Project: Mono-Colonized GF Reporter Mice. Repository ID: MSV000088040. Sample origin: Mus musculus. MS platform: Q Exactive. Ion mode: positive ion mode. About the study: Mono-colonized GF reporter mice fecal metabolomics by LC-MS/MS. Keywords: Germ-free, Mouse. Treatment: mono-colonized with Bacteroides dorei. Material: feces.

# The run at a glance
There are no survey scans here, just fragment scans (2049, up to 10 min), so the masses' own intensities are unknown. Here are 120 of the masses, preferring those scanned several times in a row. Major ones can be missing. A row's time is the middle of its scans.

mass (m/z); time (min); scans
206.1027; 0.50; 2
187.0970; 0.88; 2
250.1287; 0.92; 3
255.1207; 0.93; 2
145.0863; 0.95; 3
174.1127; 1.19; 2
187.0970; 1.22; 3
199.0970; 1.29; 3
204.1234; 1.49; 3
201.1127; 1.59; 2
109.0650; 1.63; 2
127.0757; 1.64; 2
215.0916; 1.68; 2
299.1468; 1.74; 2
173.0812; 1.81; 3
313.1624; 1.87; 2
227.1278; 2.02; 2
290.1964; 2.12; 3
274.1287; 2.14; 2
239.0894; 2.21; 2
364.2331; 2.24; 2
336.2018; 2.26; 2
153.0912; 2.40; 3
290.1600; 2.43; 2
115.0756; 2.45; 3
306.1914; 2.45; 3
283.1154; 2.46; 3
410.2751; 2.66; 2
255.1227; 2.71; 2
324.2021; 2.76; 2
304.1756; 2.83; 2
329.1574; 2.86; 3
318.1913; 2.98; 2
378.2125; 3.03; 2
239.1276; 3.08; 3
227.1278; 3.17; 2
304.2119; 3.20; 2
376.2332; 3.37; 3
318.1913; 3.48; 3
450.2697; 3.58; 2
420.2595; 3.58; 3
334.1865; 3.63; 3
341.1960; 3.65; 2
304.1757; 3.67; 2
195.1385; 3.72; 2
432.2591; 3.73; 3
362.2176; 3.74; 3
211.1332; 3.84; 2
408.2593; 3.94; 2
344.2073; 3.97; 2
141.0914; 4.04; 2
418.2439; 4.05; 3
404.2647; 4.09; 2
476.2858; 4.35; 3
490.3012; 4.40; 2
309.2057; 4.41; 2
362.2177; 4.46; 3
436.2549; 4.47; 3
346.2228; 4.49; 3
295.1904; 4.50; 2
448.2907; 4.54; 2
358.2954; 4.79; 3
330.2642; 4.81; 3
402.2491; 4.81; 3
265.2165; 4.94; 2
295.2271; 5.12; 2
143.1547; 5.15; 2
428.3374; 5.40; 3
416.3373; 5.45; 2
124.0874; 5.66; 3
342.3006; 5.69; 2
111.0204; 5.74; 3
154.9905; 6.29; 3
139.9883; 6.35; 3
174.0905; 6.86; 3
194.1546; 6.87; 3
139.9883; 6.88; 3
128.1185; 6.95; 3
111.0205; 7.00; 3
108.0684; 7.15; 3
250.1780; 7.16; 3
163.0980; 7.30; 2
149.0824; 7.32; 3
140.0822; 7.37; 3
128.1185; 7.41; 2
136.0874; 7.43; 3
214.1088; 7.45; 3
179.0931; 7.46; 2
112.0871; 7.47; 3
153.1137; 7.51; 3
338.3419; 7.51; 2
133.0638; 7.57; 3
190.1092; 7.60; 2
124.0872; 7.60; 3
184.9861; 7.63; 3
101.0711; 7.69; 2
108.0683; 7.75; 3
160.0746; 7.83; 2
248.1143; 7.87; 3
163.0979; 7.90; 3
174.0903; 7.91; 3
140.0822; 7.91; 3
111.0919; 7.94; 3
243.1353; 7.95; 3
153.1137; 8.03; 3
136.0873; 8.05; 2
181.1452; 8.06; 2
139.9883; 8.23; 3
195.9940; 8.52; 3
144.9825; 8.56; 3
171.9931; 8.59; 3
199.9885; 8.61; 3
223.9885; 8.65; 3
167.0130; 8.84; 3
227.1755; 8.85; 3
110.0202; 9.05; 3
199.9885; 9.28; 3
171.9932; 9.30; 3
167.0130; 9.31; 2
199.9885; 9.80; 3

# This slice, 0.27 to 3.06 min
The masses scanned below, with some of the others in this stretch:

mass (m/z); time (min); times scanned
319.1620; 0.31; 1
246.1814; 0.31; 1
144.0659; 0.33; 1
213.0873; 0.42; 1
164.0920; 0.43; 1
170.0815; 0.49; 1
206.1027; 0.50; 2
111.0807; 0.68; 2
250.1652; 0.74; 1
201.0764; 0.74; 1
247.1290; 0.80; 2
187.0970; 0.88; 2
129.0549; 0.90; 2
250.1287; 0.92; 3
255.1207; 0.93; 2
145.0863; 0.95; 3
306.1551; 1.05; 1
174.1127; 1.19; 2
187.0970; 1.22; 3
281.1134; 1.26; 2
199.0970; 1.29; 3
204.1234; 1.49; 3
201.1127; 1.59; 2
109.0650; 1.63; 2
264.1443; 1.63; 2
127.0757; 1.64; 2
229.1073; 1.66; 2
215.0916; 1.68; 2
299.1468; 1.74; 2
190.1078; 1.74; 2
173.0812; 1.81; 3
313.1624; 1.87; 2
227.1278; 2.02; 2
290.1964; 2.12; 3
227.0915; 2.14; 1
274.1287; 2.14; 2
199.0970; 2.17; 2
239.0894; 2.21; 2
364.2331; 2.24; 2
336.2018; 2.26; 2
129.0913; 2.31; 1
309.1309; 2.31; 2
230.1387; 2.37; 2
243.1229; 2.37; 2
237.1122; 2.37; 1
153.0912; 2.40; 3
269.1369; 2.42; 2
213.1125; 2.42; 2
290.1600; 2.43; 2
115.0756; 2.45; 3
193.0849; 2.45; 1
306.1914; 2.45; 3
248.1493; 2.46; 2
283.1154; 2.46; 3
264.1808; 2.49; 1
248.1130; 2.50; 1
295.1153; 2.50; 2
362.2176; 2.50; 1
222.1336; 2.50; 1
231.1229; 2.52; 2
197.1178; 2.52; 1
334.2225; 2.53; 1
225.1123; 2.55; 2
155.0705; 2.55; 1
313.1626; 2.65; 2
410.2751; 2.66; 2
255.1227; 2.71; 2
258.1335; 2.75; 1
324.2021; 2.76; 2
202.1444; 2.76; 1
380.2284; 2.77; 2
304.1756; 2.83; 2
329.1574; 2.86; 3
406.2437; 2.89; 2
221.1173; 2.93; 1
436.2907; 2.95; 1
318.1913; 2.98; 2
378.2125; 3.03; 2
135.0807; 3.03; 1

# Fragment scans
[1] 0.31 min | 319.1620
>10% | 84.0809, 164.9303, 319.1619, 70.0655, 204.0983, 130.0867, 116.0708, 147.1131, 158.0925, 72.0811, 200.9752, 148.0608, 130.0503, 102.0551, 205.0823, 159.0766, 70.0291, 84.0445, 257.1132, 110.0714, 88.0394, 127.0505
Ion C12H23N4O6+, likely [M+H]+ of C12H22N4O6; structure open. Confidence 0.94.
Assigned peaks:
m/z 70.0291 C3H4NO+
m/z 70.0655 C4H8N+
m/z 72.0811 C4H10N+
m/z 84.0445 C4H6NO+
m/z 84.0809 C5H10N+
m/z 88.0394 C3H6NO2+
m/z 102.0551 C4H8NO2+
m/z 110.0714 C5H8N3+
m/z 116.0708 C5H10NO2+
m/z 127.0505 C5H7N2O2+
m/z 130.0503 C5H8NO3+
m/z 130.0867 C6H12NO2+
m/z 147.1131 C6H15N2O2+
m/z 148.0608 C5H10NO4+
m/z 158.0925 C6H12N3O2+
m/z 159.0766 C6H11N2O3+
m/z 204.0983 C7H14N3O4+
m/z 205.0823 C7H13N2O5+
m/z 257.1132 C11H17N2O5+ (loss of CH6N2O)
m/z 319.1619 C12H23N4O6+ precursor

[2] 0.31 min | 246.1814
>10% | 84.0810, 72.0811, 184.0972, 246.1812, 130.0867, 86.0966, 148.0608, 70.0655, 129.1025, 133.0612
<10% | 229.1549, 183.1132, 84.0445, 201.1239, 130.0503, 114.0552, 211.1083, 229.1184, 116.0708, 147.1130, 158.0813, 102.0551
Ion formula C11H24N3O3+; adduct and structure open. Confidence 0.99.
Assigned peaks:
m/z 70.0655 C4H8N+
m/z 72.0811 C4H10N+
m/z 84.0445 C4H6NO+
m/z 84.0810 C5H10N+
m/z 86.0966 C5H12N+
m/z 102.0551 C4H8NO2+
m/z 114.0552 C5H8NO2+
m/z 116.0708 C5H10NO2+
m/z 129.1025 C6H13N2O+
m/z 130.0503 C5H8NO3+
m/z 130.0867 C6H12NO2+
m/z 133.0612 C4H9N2O3+
m/z 147.1130 C6H15N2O2+ (loss of C5H9NO)
m/z 158.0813 C7H12NO3+ (loss of C4H12N2)
m/z 183.1132 C9H15N2O2+
m/z 201.1239 C9H17N2O3+ (loss of C2H7N)
m/z 229.1549 C11H21N2O3+ (loss of NH3)
m/z 246.1812 C11H24N3O3+ precursor

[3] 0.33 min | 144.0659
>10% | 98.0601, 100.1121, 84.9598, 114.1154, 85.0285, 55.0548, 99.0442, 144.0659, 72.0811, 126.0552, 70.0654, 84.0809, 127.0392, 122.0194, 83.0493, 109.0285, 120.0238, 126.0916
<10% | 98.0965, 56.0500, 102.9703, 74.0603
Ion formula C6H10NO3+; adduct and structure open. Possibly formed in the source. Confidence 0.94.
Assigned peaks:
m/z 55.0548 C4H7+ (loss of C2H3NO3)
m/z 56.0500 C3H6N+ (loss of C3H4O3)
m/z 70.0654 C4H8N+ (loss of C2H2O3)
m/z 72.0811 C4H10N+ (loss of C2O3)
m/z 74.0603 C3H8NO+ (loss of C3H2O2)
m/z 83.0493 C5H7O+ (loss of CH3NO2)
m/z 85.0285 C4H5O2+ (loss of C2H5NO)
m/z 98.0601 C5H8NO+ (loss of CH2O2)
m/z 99.0442 C5H7O2+ (loss of CH3NO)
m/z 109.0285 C6H5O2+ (loss of H2O + NH3)
m/z 126.0552 C6H8NO2+ (loss of H2O)
m/z 127.0392 C6H7O3+ (loss of NH3)
m/z 144.0659 C6H10NO3+ precursor

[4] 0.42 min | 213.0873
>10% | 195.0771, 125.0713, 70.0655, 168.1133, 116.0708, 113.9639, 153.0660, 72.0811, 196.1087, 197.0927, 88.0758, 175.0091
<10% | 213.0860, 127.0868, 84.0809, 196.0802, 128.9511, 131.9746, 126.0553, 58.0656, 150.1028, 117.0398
Ion C9H13N2O4+, likely [M+H]+ of C9H12N2O4; structure open. Confidence 0.94.
Assigned peaks:
m/z 58.0656 C3H8N+
m/z 70.0655 C4H8N+
m/z 72.0811 C4H10N+
m/z 84.0809 C5H10N+
m/z 88.0758 C4H10NO+
m/z 116.0708 C5H10NO2+ (loss of C4H3NO2)
m/z 125.0713 C6H9N2O+ (loss of C3H4O3)
m/z 126.0553 C6H8NO2+ (loss of C3H5NO2)
m/z 127.0868 C6H11N2O+ (loss of C3H2O3)
m/z 153.0660 C7H9N2O2+ (loss of C2H4O2)
m/z 195.0771 C9H11N2O3+ (loss of H2O)
m/z 213.0860 C9H13N2O4+ precursor
Ranked candidates for C9H12N2O4 [M+H]+:
O=C(O)CC1NC(=O)C2CCCN2C1=O: 19%
other: 81%

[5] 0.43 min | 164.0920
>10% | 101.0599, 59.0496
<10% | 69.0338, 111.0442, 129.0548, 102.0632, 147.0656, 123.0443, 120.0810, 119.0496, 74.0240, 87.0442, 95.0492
Ion formula C6H14NO4+; adduct and structure open. Confidence 1.00.
Assigned peaks:
m/z 59.0496 C3H7O+
m/z 69.0338 C4H5O+
m/z 101.0599 C5H9O2+ (loss of CH5NO2)
m/z 111.0442 C6H7O2+ (loss of 2 H2O + NH3)
m/z 129.0548 C6H9O3+ (loss of H2O + NH3)
m/z 147.0656 C6H11O4+ (loss of NH3)

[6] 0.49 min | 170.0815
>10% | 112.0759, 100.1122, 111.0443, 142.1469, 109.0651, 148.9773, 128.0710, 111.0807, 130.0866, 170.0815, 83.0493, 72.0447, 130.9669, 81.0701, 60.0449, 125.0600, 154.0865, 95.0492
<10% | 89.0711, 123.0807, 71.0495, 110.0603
Ion formula C8H12NO3+; adduct and structure open. Confidence 0.99.
Assigned peaks:
m/z 60.0449 C2H6NO+
m/z 71.0495 C4H7O+ (loss of C4H5NO2)
m/z 72.0447 C3H6NO+ (loss of C5H6O2)
m/z 81.0701 C6H9+ (loss of C2H3NO3)
m/z 83.0493 C5H7O+ (loss of C3H5NO2)
m/z 95.0492 C6H7O+ (loss of C2H5NO2)
m/z 109.0651 C7H9O+ (loss of CH3NO2)
m/z 110.0603 C6H8NO+ (loss of C2H4O2)
m/z 111.0443 C6H7O2+ (loss of C2H5NO)
m/z 111.0807 C7H11O+ (loss of CHNO2)
m/z 112.0759 C6H10NO+ (loss of C2H2O2)
m/z 125.0600 C7H9O2+ (loss of CH3NO)
m/z 128.0710 C6H10NO2+ (loss of C2H2O)
m/z 170.0815 C8H12NO3+ precursor

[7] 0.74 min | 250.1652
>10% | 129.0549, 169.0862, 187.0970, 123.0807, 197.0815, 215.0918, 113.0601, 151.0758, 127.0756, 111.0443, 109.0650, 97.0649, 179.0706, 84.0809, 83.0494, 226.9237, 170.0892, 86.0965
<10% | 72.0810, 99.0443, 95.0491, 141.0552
Ion C11H24NO5+, likely [M+NH4]+ of C11H20O5; structure open. Confidence 0.90.
Assigned peaks:
m/z 83.0494 C5H7O+
m/z 95.0491 C6H7O+
m/z 97.0649 C6H9O+
m/z 99.0443 C5H7O2+
m/z 109.0650 C7H9O+
m/z 111.0443 C6H7O2+
m/z 113.0601 C6H9O2+
m/z 127.0756 C7H11O2+
m/z 129.0549 C6H9O3+
m/z 151.0758 C9H11O2+
m/z 169.0862 C9H13O3+
m/z 187.0970 C9H15O4+

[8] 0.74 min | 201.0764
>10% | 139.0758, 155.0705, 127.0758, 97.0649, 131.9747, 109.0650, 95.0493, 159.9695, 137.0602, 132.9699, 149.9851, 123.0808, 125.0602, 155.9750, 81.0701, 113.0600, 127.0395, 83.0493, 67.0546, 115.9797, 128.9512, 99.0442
Mass differences fit CH2O2 to 155.0705, CH2O2 + H2O to 137.0602, C2H2O3 to 127.0758. Fragments with one fitting formula: 155.0705 C8H11O3+, 139.0758 C8H11O2+, 137.0602 C8H9O2+, 127.0758 C7H11O2+, 127.0395 C6H7O3+, 125.0602 C7H9O2+, 113.0600 C6H9O2+, 109.0650 C7H9O+, 99.0442 C5H7O2+, 97.0649 C6H9O+, 95.0493 C6H7O+, 83.0493 C5H7O+, 81.0701 C6H9+, 67.0546 C5H7+. No formula scored well. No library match.

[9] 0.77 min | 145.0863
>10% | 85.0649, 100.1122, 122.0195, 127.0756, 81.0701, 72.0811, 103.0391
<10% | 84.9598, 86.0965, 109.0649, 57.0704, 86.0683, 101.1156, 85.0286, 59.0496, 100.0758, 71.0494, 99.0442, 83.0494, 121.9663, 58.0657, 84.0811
Ion C7H13O3+, likely [M+H]+ of C7H12O3; structure open. Confidence 0.94.
Assigned peaks:
m/z 57.0704 C4H9+ (loss of C3H4O3)
m/z 59.0496 C3H7O+ (loss of C4H6O2)
m/z 71.0494 C4H7O+ (loss of C3H6O2)
m/z 81.0701 C6H9+ (loss of CH2O2 + H2O)
m/z 83.0494 C5H7O+ (loss of C2H6O2)
m/z 85.0286 C4H5O2+ (loss of C3H8O)
m/z 85.0649 C5H9O+ (loss of C2H4O2)
m/z 99.0442 C5H7O2+ (loss of C2H6O)
m/z 103.0391 C4H7O3+ (loss of C3H6)
m/z 109.0649 C7H9O+ (loss of 2 H2O)
m/z 127.0756 C7H11O2+ (loss of H2O)

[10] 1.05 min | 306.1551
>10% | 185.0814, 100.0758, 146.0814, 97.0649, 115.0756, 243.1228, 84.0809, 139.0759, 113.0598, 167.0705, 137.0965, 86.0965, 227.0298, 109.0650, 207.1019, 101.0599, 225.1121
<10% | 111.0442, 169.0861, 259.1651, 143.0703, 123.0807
Ion formula C13H24NO7+; adduct and structure open. Confidence 0.99.
Assigned peaks:
m/z 97.0649 C6H9O+
m/z 101.0599 C5H9O2+
m/z 109.0650 C7H9O+
m/z 111.0442 C6H7O2+
m/z 113.0598 C6H9O2+
m/z 115.0756 C6H11O2+
m/z 139.0759 C8H11O2+
m/z 143.0703 C7H11O3+
m/z 167.0705 C9H11O3+
m/z 169.0861 C9H13O3+
m/z 185.0814 C9H13O4+
m/z 207.1019 C12H15O3+
m/z 225.1121 C12H17O4+
m/z 243.1228 C12H19O5+ (loss of CH5NO2)

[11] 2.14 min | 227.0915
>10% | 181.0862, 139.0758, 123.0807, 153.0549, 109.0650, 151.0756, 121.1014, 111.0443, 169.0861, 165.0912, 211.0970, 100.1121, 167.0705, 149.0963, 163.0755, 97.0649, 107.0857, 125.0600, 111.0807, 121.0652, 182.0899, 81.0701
Ion C11H15O5+, likely [M+H]+ of C11H14O5; structure open. Confidence 0.93.
Assigned peaks:
m/z 81.0701 C6H9+
m/z 97.0649 C6H9O+
m/z 107.0857 C8H11+
m/z 109.0650 C7H9O+
m/z 111.0443 C6H7O2+
m/z 111.0807 C7H11O+
m/z 121.0652 C8H9O+
m/z 125.0600 C7H9O2+
m/z 139.0758 C8H11O2+ (loss of C3H4O3)
m/z 149.0963 C10H13O+ (loss of CH2O4)
m/z 151.0756 C9H11O2+ (loss of C2H4O3)
m/z 153.0549 C8H9O3+ (loss of C3H6O2)
m/z 163.0755 C10H11O2+ (loss of CH2O2 + H2O)
m/z 165.0912 C10H13O2+ (loss of CH2O3)
m/z 167.0705 C9H11O3+ (loss of C2H4O2)
m/z 169.0861 C9H13O3+ (loss of C2H2O2)
m/z 181.0862 C10H13O3+ (loss of CH2O2)

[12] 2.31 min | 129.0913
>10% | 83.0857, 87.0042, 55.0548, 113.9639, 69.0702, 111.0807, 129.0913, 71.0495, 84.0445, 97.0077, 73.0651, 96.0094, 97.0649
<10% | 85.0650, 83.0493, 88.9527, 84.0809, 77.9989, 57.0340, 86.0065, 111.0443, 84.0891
Ion C7H13O2+, likely [M+H]+ of C7H12O2; structure open. Confidence 0.95.
Assigned peaks:
m/z 55.0548 C4H7+ (loss of C3H6O2)
m/z 57.0340 C3H5O+ (loss of C4H8O)
m/z 69.0702 C5H9+ (loss of C2H4O2)
m/z 71.0495 C4H7O+ (loss of C3H6O)
m/z 73.0651 C4H9O+ (loss of C3H4O)
m/z 83.0493 C5H7O+ (loss of C2H6O)
m/z 83.0857 C6H11+ (loss of CH2O2)
m/z 85.0650 C5H9O+ (loss of C2H4O)
m/z 97.0649 C6H9O+ (loss of CH4O)
m/z 111.0807 C7H11O+ (loss of H2O)
m/z 129.0913 C7H13O2+ precursor

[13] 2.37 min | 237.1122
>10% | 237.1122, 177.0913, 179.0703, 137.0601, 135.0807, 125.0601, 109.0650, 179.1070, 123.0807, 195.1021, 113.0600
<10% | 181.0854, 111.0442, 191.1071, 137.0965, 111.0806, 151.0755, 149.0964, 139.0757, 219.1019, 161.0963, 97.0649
Ion formula C13H17O4+; adduct and structure open. Confidence 0.99.
Assigned peaks:
m/z 97.0649 C6H9O+
m/z 109.0650 C7H9O+
m/z 111.0442 C6H7O2+
m/z 111.0806 C7H11O+
m/z 113.0600 C6H9O2+
m/z 125.0601 C7H9O2+
m/z 135.0807 C9H11O+
m/z 137.0601 C8H9O2+
m/z 139.0757 C8H11O2+ (loss of C5H6O2)
m/z 149.0964 C10H13O+ (loss of C3H4O3)
m/z 151.0755 C9H11O2+ (loss of C4H6O2)
m/z 161.0963 C11H13O+ (loss of C2H4O3)
m/z 177.0913 C11H13O2+ (loss of C2H4O2)
m/z 179.0703 C10H11O3+ (loss of C3H6O)
m/z 179.1070 C11H15O2+ (loss of C2H2O2)
m/z 181.0854 C10H13O3+ (loss of C3H4O)
m/z 191.1071 C12H15O2+ (loss of CH2O2)
m/z 195.1021 C11H15O3+ (loss of C2H2O)
m/z 219.1019 C13H15O3+ (loss of H2O)
m/z 237.1122 C13H17O4+ precursor

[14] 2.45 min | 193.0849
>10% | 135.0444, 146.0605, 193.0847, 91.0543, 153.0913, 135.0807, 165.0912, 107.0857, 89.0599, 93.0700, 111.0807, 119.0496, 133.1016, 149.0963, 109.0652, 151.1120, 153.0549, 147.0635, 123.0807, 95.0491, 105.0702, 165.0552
Mass differences fit CO to 165.0912, CO2 to 149.0963, C3H2O3 to 107.0857. Fragments with one fitting formula: 153.0913 C9H13O2+, 153.0549 C8H9O3+, 149.0963 C10H13O+, 135.0807 C9H11O+, 133.1016 C10H13+, 111.0807 C7H11O+, 109.0652 C7H9O+, 107.0857 C8H11+, 105.0702 C8H9+, 95.0491 C6H7O+, 93.0700 C7H9+, 91.0543 C7H7+, 89.0599 C4H9O2+. Often a marker: 91.0543 (benzyl or tropylium), 89.0599 (polyethylene glycol unit); isomers are possible. No formula scored well. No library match.

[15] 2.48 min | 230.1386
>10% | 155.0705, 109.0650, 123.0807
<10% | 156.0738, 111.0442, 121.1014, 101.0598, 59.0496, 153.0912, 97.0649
Ion formula C11H20NO4+; adduct and structure open. Confidence 1.00.
Assigned peaks:
m/z 109.0650 C7H9O+
m/z 111.0442 C6H7O2+
m/z 155.0705 C8H11O3+ (loss of C3H9NO)

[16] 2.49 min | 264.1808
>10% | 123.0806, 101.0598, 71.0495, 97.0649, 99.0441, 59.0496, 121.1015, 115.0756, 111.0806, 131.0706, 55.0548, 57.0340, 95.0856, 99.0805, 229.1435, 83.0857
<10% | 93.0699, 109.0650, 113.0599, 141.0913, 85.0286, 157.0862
Ion C12H26NO5+, likely [M+NH4]+ of C12H22O5; structure open. Confidence 0.98.
Assigned peaks:
m/z 55.0548 C4H7+
m/z 57.0340 C3H5O+
m/z 59.0496 C3H7O+
m/z 71.0495 C4H7O+
m/z 83.0857 C6H11+
m/z 85.0286 C4H5O2+
m/z 93.0699 C7H9+
m/z 95.0856 C7H11+
m/z 97.0649 C6H9O+
m/z 99.0441 C5H7O2+
m/z 99.0805 C6H11O+
m/z 101.0598 C5H9O2+
m/z 109.0650 C7H9O+
m/z 111.0806 C7H11O+
m/z 113.0599 C6H9O2+
m/z 115.0756 C6H11O2+
m/z 131.0706 C6H11O3+
m/z 141.0913 C8H13O2+
m/z 229.1435 C12H21O4+ (loss of H2O + NH3)

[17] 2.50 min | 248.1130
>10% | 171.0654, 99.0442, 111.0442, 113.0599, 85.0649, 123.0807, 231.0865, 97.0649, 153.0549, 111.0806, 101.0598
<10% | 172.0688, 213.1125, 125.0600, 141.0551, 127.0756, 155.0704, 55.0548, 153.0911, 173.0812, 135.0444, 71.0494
Ion C10H18NO6+, likely [M+NH4]+ of C10H14O6; structure open. Confidence 0.95.
Assigned peaks:
m/z 55.0548 C4H7+
m/z 71.0494 C4H7O+
m/z 85.0649 C5H9O+
m/z 97.0649 C6H9O+
m/z 99.0442 C5H7O2+
m/z 101.0598 C5H9O2+
m/z 111.0442 C6H7O2+
m/z 111.0806 C7H11O+
m/z 113.0599 C6H9O2+
m/z 125.0600 C7H9O2+
m/z 127.0756 C7H11O2+
m/z 135.0444 C8H7O2+
m/z 141.0551 C7H9O3+
m/z 153.0549 C8H9O3+
m/z 153.0911 C9H13O2+ (loss of CH5NO4)
m/z 155.0704 C8H11O3+ (loss of C2H7NO3)
m/z 171.0654 C8H11O4+ (loss of C2H7NO2)
m/z 173.0812 C8H13O4+ (loss of C2H5NO2)
m/z 231.0865 C10H15O6+ (loss of NH3)

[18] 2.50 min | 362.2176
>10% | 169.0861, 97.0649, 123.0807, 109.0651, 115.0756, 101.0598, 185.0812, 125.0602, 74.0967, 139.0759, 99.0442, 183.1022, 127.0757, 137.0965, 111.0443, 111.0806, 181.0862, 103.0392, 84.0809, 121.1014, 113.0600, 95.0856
Best ion formula, uncertain: C17H32NO7+. Confidence 0.80.
Assigned peaks:
m/z 95.0856 C7H11+
m/z 97.0649 C6H9O+
m/z 99.0442 C5H7O2+
m/z 101.0598 C5H9O2+
m/z 103.0392 C4H7O3+
m/z 109.0651 C7H9O+
m/z 111.0443 C6H7O2+
m/z 111.0806 C7H11O+
m/z 113.0600 C6H9O2+
m/z 115.0756 C6H11O2+
m/z 125.0602 C7H9O2+
m/z 127.0757 C7H11O2+
m/z 139.0759 C8H11O2+
m/z 169.0861 C9H13O3+
m/z 181.0862 C10H13O3+
m/z 183.1022 C10H15O3+
m/z 185.0812 C9H13O4+

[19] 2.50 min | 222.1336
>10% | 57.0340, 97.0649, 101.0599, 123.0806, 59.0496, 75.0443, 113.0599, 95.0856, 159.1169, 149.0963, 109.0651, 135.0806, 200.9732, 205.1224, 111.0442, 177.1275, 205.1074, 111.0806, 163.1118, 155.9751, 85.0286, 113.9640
Ion C9H20NO5+, likely [M+NH4]+ of C9H16O5; structure open. Confidence 0.99.
Assigned peaks:
m/z 57.0340 C3H5O+
m/z 59.0496 C3H7O+
m/z 75.0443 C3H7O2+
m/z 85.0286 C4H5O2+
m/z 95.0856 C7H11+
m/z 97.0649 C6H9O+
m/z 101.0599 C5H9O2+
m/z 109.0651 C7H9O+
m/z 111.0442 C6H7O2+
m/z 111.0806 C7H11O+
m/z 113.0599 C6H9O2+
m/z 205.1074 C9H17O5+ (loss of NH3)

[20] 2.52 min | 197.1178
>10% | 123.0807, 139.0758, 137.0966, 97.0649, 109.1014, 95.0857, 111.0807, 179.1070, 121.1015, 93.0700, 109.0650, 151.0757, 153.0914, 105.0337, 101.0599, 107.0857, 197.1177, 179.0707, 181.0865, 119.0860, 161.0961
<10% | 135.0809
Ion formula C11H17O3+; adduct and structure open. Confidence 0.99.
Assigned peaks:
m/z 93.0700 C7H9+
m/z 95.0857 C7H11+
m/z 97.0649 C6H9O+
m/z 101.0599 C5H9O2+ (loss of C6H8O)
m/z 105.0337 C7H5O+
m/z 107.0857 C8H11+ (loss of C3H6O3)
m/z 109.0650 C7H9O+ (loss of C4H8O2)
m/z 109.1014 C8H13+ (loss of C3H4O3)
m/z 111.0807 C7H11O+ (loss of C4H6O2)
m/z 119.0860 C9H11+ (loss of C2H6O3)
m/z 135.0809 C9H11O+ (loss of C2H6O2)
m/z 139.0758 C8H11O2+ (loss of C3H6O)
m/z 151.0757 C9H11O2+ (loss of C2H6O)
m/z 153.0914 C9H13O2+ (loss of C2H4O)
m/z 161.0961 C11H13O+ (loss of 2 H2O)
m/z 179.1070 C11H15O2+ (loss of H2O)
m/z 181.0865 C10H13O3+ (loss of CH4)
m/z 197.1177 C11H17O3+ precursor

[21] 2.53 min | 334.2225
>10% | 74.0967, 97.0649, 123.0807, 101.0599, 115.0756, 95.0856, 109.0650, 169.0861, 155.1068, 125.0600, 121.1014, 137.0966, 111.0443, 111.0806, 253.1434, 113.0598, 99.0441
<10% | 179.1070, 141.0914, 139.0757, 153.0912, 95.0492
Best ion formula, uncertain: C16H32NO6+. Confidence 0.80.
Assigned peaks:
m/z 95.0492 C6H7O+
m/z 95.0856 C7H11+
m/z 97.0649 C6H9O+
m/z 99.0441 C5H7O2+
m/z 101.0599 C5H9O2+
m/z 109.0650 C7H9O+
m/z 111.0443 C6H7O2+
m/z 111.0806 C7H11O+
m/z 113.0598 C6H9O2+
m/z 115.0756 C6H11O2+
m/z 125.0600 C7H9O2+
m/z 139.0757 C8H11O2+
m/z 141.0914 C8H13O2+
m/z 153.0912 C9H13O2+
m/z 155.1068 C9H15O2+
m/z 169.0861 C9H13O3+
m/z 179.1070 C11H15O2+
m/z 253.1434 C14H21O4+

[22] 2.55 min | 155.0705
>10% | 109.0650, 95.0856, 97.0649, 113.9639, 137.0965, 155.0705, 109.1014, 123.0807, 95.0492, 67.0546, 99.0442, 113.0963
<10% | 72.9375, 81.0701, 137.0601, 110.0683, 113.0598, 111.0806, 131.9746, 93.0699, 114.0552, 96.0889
Ion formula C8H11O3+; adduct and structure open. Confidence 1.00.
Assigned peaks:
m/z 67.0546 C5H7+ (loss of C3H4O3)
m/z 81.0701 C6H9+ (loss of C2H2O3)
m/z 93.0699 C7H9+ (loss of CH2O3)
m/z 95.0492 C6H7O+ (loss of C2H4O2)
m/z 97.0649 C6H9O+ (loss of C2H2O2)
m/z 99.0442 C5H7O2+ (loss of C3H4O)
m/z 109.0650 C7H9O+ (loss of CH2O2)
m/z 111.0806 C7H11O+ (loss of CO2)
m/z 113.0598 C6H9O2+ (loss of C2H2O)
m/z 137.0601 C8H9O2+ (loss of H2O)
m/z 155.0705 C8H11O3+ precursor

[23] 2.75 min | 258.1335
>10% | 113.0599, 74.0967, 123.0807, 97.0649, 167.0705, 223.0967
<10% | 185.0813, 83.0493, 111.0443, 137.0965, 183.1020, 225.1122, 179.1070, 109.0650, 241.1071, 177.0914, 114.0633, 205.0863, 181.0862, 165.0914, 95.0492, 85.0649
Ion formula C12H20NO5+; adduct and structure open. Confidence 0.91.
Assigned peaks:
m/z 83.0493 C5H7O+
m/z 85.0649 C5H9O+
m/z 95.0492 C6H7O+
m/z 97.0649 C6H9O+
m/z 109.0650 C7H9O+
m/z 111.0443 C6H7O2+
m/z 113.0599 C6H9O2+
m/z 165.0914 C10H13O2+ (loss of C2H7NO3)
m/z 167.0705 C9H11O3+ (loss of C3H9NO2)
m/z 177.0914 C11H13O2+
m/z 179.1070 C11H15O2+ (loss of CH5NO3)
m/z 181.0862 C10H13O3+ (loss of C2H7NO2)
m/z 183.1020 C10H15O3+ (loss of C2H5NO2)
m/z 185.0813 C9H13O4+ (loss of C3H7NO)
m/z 205.0863 C12H13O3+ (loss of 2 H2O + NH3)
m/z 223.0967 C12H15O4+ (loss of H2O + NH3)
m/z 241.1071 C12H17O5+ (loss of NH3)

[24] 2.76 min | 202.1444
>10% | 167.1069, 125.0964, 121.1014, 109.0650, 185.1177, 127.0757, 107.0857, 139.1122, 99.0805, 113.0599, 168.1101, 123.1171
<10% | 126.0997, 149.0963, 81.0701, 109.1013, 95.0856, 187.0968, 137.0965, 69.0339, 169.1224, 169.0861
Ion C10H20NO3+, likely [M+NH4]+ of C10H16O3; structure open. Confidence 0.97.
Assigned peaks:
m/z 69.0339 C4H5O+
m/z 81.0701 C6H9+
m/z 95.0856 C7H11+
m/z 99.0805 C6H11O+
m/z 107.0857 C8H11+
m/z 109.0650 C7H9O+
m/z 109.1013 C8H13+ (loss of C2H7NO3)
m/z 113.0599 C6H9O2+ (loss of C4H11NO)
m/z 123.1171 C9H15+ (loss of CH5NO3)
m/z 125.0964 C8H13O+ (loss of C2H7NO2)
m/z 127.0757 C7H11O2+ (loss of C3H9NO)
m/z 139.1122 C9H15O+ (loss of CH5NO2)
m/z 149.0963 C10H13O+ (loss of 2 H2O + NH3)
m/z 167.1069 C10H15O2+ (loss of H2O + NH3)
m/z 185.1177 C10H17O3+ (loss of NH3)

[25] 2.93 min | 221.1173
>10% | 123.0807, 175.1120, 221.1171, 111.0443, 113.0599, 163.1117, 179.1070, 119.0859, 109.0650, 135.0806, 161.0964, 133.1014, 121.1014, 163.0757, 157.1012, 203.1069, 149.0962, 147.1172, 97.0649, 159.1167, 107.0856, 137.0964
Ion formula C13H17O3+; adduct and structure open. Confidence 1.00.
Assigned peaks:
m/z 97.0649 C6H9O+
m/z 107.0856 C8H11+
m/z 109.0650 C7H9O+
m/z 111.0443 C6H7O2+
m/z 113.0599 C6H9O2+
m/z 119.0859 C9H11+
m/z 133.1014 C10H13+ (loss of C3H4O3)
m/z 135.0806 C9H11O+ (loss of C4H6O2)
m/z 147.1172 C11H15+ (loss of C2H2O3)
m/z 149.0962 C10H13O+ (loss of C3H4O2)
m/z 157.1012 C12H13+ (loss of CH2O2 + H2O)
m/z 159.1167 C12H15+ (loss of CH2O3)
m/z 161.0964 C11H13O+ (loss of C2H4O2)
m/z 163.0757 C10H11O2+ (loss of C3H6O)
m/z 163.1117 C11H15O+ (loss of C2H2O2)
m/z 175.1120 C12H15O+ (loss of CH2O2)
m/z 179.1070 C11H15O2+ (loss of C2H2O)
m/z 203.1069 C13H15O2+ (loss of H2O)
m/z 221.1171 C13H17O3+ precursor

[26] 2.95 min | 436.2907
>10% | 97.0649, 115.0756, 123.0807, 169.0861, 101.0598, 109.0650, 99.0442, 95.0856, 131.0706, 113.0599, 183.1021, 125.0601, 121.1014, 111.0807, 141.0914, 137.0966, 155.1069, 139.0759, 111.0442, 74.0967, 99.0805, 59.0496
Best ion formula, uncertain: C21H42NO8+. Confidence 0.80.
Assigned peaks:
m/z 59.0496 C3H7O+
m/z 95.0856 C7H11+
m/z 97.0649 C6H9O+
m/z 99.0442 C5H7O2+
m/z 99.0805 C6H11O+
m/z 101.0598 C5H9O2+
m/z 109.0650 C7H9O+
m/z 111.0442 C6H7O2+
m/z 111.0807 C7H11O+
m/z 113.0599 C6H9O2+
m/z 115.0756 C6H11O2+
m/z 125.0601 C7H9O2+
m/z 131.0706 C6H11O3+
m/z 139.0759 C8H11O2+
m/z 141.0914 C8H13O2+
m/z 155.1069 C9H15O2+
m/z 169.0861 C9H13O3+
m/z 183.1021 C10H15O3+
Ranked candidates for C21H38O8 [M+NH4]+:
erythronolide A, CCC1OC(=O)C(C)C(O)C(C)C(O)C(C)(O)CC(C)C(=O)C(C)C(O)C1(C)O: 27%
C=CC(C)(O)CCC(C)=CCCC(O)C(C)(C)OC1OC(CO)C(O)C(O)C1O: 5%
CCC1OC(=O)C(C)C(O)C(C)C(O)C(C)(O)CC(C)C(O)C(C)C(=O)C1(C)O: 4%
other: 64%

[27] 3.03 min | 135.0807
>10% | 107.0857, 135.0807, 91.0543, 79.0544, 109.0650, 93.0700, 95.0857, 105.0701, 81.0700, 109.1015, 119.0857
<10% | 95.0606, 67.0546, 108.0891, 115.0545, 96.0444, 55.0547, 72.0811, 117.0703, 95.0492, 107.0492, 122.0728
Ion formula C9H11O+; adduct and structure open. Confidence 1.00.
Assigned peaks:
m/z 55.0547 C4H7+ (loss of C5H4O)
m/z 67.0546 C5H7+ (loss of C4H4O)
m/z 79.0544 C6H7+ (loss of C3H4O)
m/z 81.0700 C6H9+ (loss of C3H2O)
m/z 91.0543 C7H7+ (loss of C2H4O)
m/z 93.0700 C7H9+ (loss of C2H2O)
m/z 105.0701 C8H9+ (loss of CH2O)
m/z 107.0857 C8H11+ (loss of CO)
m/z 109.0650 C7H9O+ (loss of C2H2)
m/z 117.0703 C9H9+ (loss of H2O)
m/z 135.0807 C9H11O+ precursor

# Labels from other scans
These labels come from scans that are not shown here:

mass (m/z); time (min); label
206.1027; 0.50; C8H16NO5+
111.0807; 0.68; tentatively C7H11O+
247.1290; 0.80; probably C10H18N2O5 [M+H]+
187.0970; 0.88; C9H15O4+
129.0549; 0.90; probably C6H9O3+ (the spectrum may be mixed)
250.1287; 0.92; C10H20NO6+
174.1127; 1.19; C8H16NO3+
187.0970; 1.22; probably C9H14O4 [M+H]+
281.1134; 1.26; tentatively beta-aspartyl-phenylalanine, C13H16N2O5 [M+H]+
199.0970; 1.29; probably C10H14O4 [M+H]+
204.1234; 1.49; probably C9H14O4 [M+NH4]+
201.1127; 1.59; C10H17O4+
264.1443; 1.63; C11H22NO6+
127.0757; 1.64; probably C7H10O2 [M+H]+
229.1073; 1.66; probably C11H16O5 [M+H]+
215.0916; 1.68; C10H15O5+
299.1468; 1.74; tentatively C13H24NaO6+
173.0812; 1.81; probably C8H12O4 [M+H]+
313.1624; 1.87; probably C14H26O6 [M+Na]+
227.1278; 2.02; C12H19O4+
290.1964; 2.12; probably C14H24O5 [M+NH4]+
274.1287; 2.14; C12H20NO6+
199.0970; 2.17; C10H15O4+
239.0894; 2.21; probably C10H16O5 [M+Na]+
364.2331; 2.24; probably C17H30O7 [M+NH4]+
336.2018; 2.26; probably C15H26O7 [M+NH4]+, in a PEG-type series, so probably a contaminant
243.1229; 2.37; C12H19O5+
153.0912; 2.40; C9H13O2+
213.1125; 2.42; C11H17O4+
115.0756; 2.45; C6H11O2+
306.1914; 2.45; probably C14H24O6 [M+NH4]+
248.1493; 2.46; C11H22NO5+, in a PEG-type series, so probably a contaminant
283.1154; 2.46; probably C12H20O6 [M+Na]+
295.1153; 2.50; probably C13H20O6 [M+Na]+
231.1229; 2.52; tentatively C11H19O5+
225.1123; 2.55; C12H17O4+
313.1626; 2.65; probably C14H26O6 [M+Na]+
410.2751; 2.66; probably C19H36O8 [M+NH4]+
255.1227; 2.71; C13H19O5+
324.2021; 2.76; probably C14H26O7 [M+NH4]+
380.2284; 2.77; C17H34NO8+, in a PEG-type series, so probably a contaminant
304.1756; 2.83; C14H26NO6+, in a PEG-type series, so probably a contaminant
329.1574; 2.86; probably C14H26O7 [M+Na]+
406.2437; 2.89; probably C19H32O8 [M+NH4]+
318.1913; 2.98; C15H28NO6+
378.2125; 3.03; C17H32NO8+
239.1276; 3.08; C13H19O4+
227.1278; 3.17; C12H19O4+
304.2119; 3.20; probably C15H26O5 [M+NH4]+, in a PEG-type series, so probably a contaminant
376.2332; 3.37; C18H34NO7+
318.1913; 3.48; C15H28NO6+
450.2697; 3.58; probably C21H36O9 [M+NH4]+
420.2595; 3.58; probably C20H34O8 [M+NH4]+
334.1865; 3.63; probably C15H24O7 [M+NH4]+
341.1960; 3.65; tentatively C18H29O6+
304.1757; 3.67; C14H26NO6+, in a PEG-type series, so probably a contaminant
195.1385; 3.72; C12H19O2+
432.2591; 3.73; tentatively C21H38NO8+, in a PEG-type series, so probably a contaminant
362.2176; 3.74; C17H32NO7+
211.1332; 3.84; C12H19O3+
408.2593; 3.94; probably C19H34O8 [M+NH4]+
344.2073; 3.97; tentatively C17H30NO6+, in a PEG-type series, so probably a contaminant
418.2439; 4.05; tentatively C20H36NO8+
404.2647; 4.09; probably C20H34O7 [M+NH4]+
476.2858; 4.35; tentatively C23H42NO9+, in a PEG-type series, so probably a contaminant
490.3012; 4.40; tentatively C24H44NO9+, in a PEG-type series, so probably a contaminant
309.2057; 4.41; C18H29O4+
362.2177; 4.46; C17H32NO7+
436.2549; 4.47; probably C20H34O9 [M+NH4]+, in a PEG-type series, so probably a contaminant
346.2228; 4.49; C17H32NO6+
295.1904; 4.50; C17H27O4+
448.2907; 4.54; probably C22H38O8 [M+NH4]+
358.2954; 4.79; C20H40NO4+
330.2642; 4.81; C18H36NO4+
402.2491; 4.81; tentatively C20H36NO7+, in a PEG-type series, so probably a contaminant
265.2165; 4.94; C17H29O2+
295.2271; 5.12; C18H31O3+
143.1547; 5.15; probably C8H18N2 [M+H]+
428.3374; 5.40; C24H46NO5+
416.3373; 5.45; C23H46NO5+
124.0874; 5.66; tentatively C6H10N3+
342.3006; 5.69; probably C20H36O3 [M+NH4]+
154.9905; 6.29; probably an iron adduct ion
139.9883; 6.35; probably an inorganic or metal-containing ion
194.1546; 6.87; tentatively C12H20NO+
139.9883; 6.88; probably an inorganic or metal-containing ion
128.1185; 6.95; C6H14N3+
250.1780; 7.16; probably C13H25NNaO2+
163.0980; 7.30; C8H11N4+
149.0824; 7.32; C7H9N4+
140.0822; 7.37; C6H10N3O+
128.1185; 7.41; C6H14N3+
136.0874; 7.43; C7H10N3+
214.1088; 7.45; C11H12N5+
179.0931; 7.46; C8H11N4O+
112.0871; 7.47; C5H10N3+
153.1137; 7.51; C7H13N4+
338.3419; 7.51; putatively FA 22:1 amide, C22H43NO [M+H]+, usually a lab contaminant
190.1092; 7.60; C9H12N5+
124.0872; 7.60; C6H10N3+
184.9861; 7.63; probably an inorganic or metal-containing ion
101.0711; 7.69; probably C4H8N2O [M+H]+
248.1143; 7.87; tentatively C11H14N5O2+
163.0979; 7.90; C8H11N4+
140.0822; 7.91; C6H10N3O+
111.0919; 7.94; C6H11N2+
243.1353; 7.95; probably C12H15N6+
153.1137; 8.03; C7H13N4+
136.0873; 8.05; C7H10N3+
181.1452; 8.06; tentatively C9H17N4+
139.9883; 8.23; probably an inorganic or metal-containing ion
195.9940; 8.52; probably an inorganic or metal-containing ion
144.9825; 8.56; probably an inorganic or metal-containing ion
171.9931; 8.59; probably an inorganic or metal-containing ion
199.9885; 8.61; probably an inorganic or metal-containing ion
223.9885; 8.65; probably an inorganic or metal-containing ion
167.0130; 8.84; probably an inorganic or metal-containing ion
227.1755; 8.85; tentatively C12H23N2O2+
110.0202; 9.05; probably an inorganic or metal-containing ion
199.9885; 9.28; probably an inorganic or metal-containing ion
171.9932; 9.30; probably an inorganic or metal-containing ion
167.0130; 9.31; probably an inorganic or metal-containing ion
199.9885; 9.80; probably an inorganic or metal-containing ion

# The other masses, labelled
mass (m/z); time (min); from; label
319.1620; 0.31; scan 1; probably C12H22N4O6 [M+H]+
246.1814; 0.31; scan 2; C11H24N3O3+
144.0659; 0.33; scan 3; C6H10NO3+
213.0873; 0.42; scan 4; probably C9H12N2O4 [M+H]+
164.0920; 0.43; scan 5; C6H14NO4+
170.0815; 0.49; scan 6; C8H12NO3+
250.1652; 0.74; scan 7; probably C11H20O5 [M+NH4]+
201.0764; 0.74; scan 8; no label
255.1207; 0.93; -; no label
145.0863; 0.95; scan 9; probably C7H12O3 [M+H]+
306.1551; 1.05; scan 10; C13H24NO7+
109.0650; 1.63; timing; probably [M+H-H2O]+ of the molecule that gives 127.0757 (C7H10O2)
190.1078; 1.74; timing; probably [M+NH4]+ of the molecule that gives 173.0812 (C8H12O4)
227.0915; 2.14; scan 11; probably C11H14O5 [M+H]+
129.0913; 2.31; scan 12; probably C7H12O2 [M+H]+
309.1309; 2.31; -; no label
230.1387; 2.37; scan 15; C11H20NO4+, in a PEG-type series, so probably a contaminant
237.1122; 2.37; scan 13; C13H17O4+
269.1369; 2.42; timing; probably [M+Na]+ of the molecule that gives 264.1808 (C12H22O5)
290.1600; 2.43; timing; probably [M+NH4]+ of the molecule that gives 295.1153 (C13H20O6)
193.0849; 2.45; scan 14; no label
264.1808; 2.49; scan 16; probably C12H22O5 [M+NH4]+
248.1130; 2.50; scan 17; probably C10H14O6 [M+NH4]+
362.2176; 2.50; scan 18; tentatively C17H32NO7+, in a PEG-type series, so probably a contaminant
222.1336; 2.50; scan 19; probably C9H16O5 [M+NH4]+
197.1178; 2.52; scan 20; C11H17O3+
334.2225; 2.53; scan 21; tentatively C16H32NO6+
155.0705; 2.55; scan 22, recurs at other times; C8H11O3+ (perhaps background, or a peak's tail)
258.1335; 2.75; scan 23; C12H20NO5+
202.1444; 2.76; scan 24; probably C10H16O3 [M+NH4]+
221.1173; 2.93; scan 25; C13H17O3+
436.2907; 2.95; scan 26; tentatively C21H42NO8+, in a PEG-type series, so probably a contaminant
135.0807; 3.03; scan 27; C9H11O+
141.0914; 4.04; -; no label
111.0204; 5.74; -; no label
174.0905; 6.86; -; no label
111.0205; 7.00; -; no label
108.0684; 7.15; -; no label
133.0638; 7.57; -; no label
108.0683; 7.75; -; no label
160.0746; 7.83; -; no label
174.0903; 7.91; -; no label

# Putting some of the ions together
- At 1.64 min, 2 masses probably come from one molecule, C7H10O2: 127.0757 [M+H]+ and 109.0650 [M+H-H2O]+.
- At 1.81 min, 2 masses probably come from one molecule, C8H12O4: 173.0812 [M+H]+ and 190.1078 [M+NH4]+.
- At 2.49 min, 2 masses probably come from one molecule, C12H22O5: 264.1808 [M+NH4]+ and 269.1369 [M+Na]+.
- At 2.50 min, 2 masses probably come from one molecule, C13H20O6: 295.1153 [M+Na]+ and 290.1600 [M+NH4]+.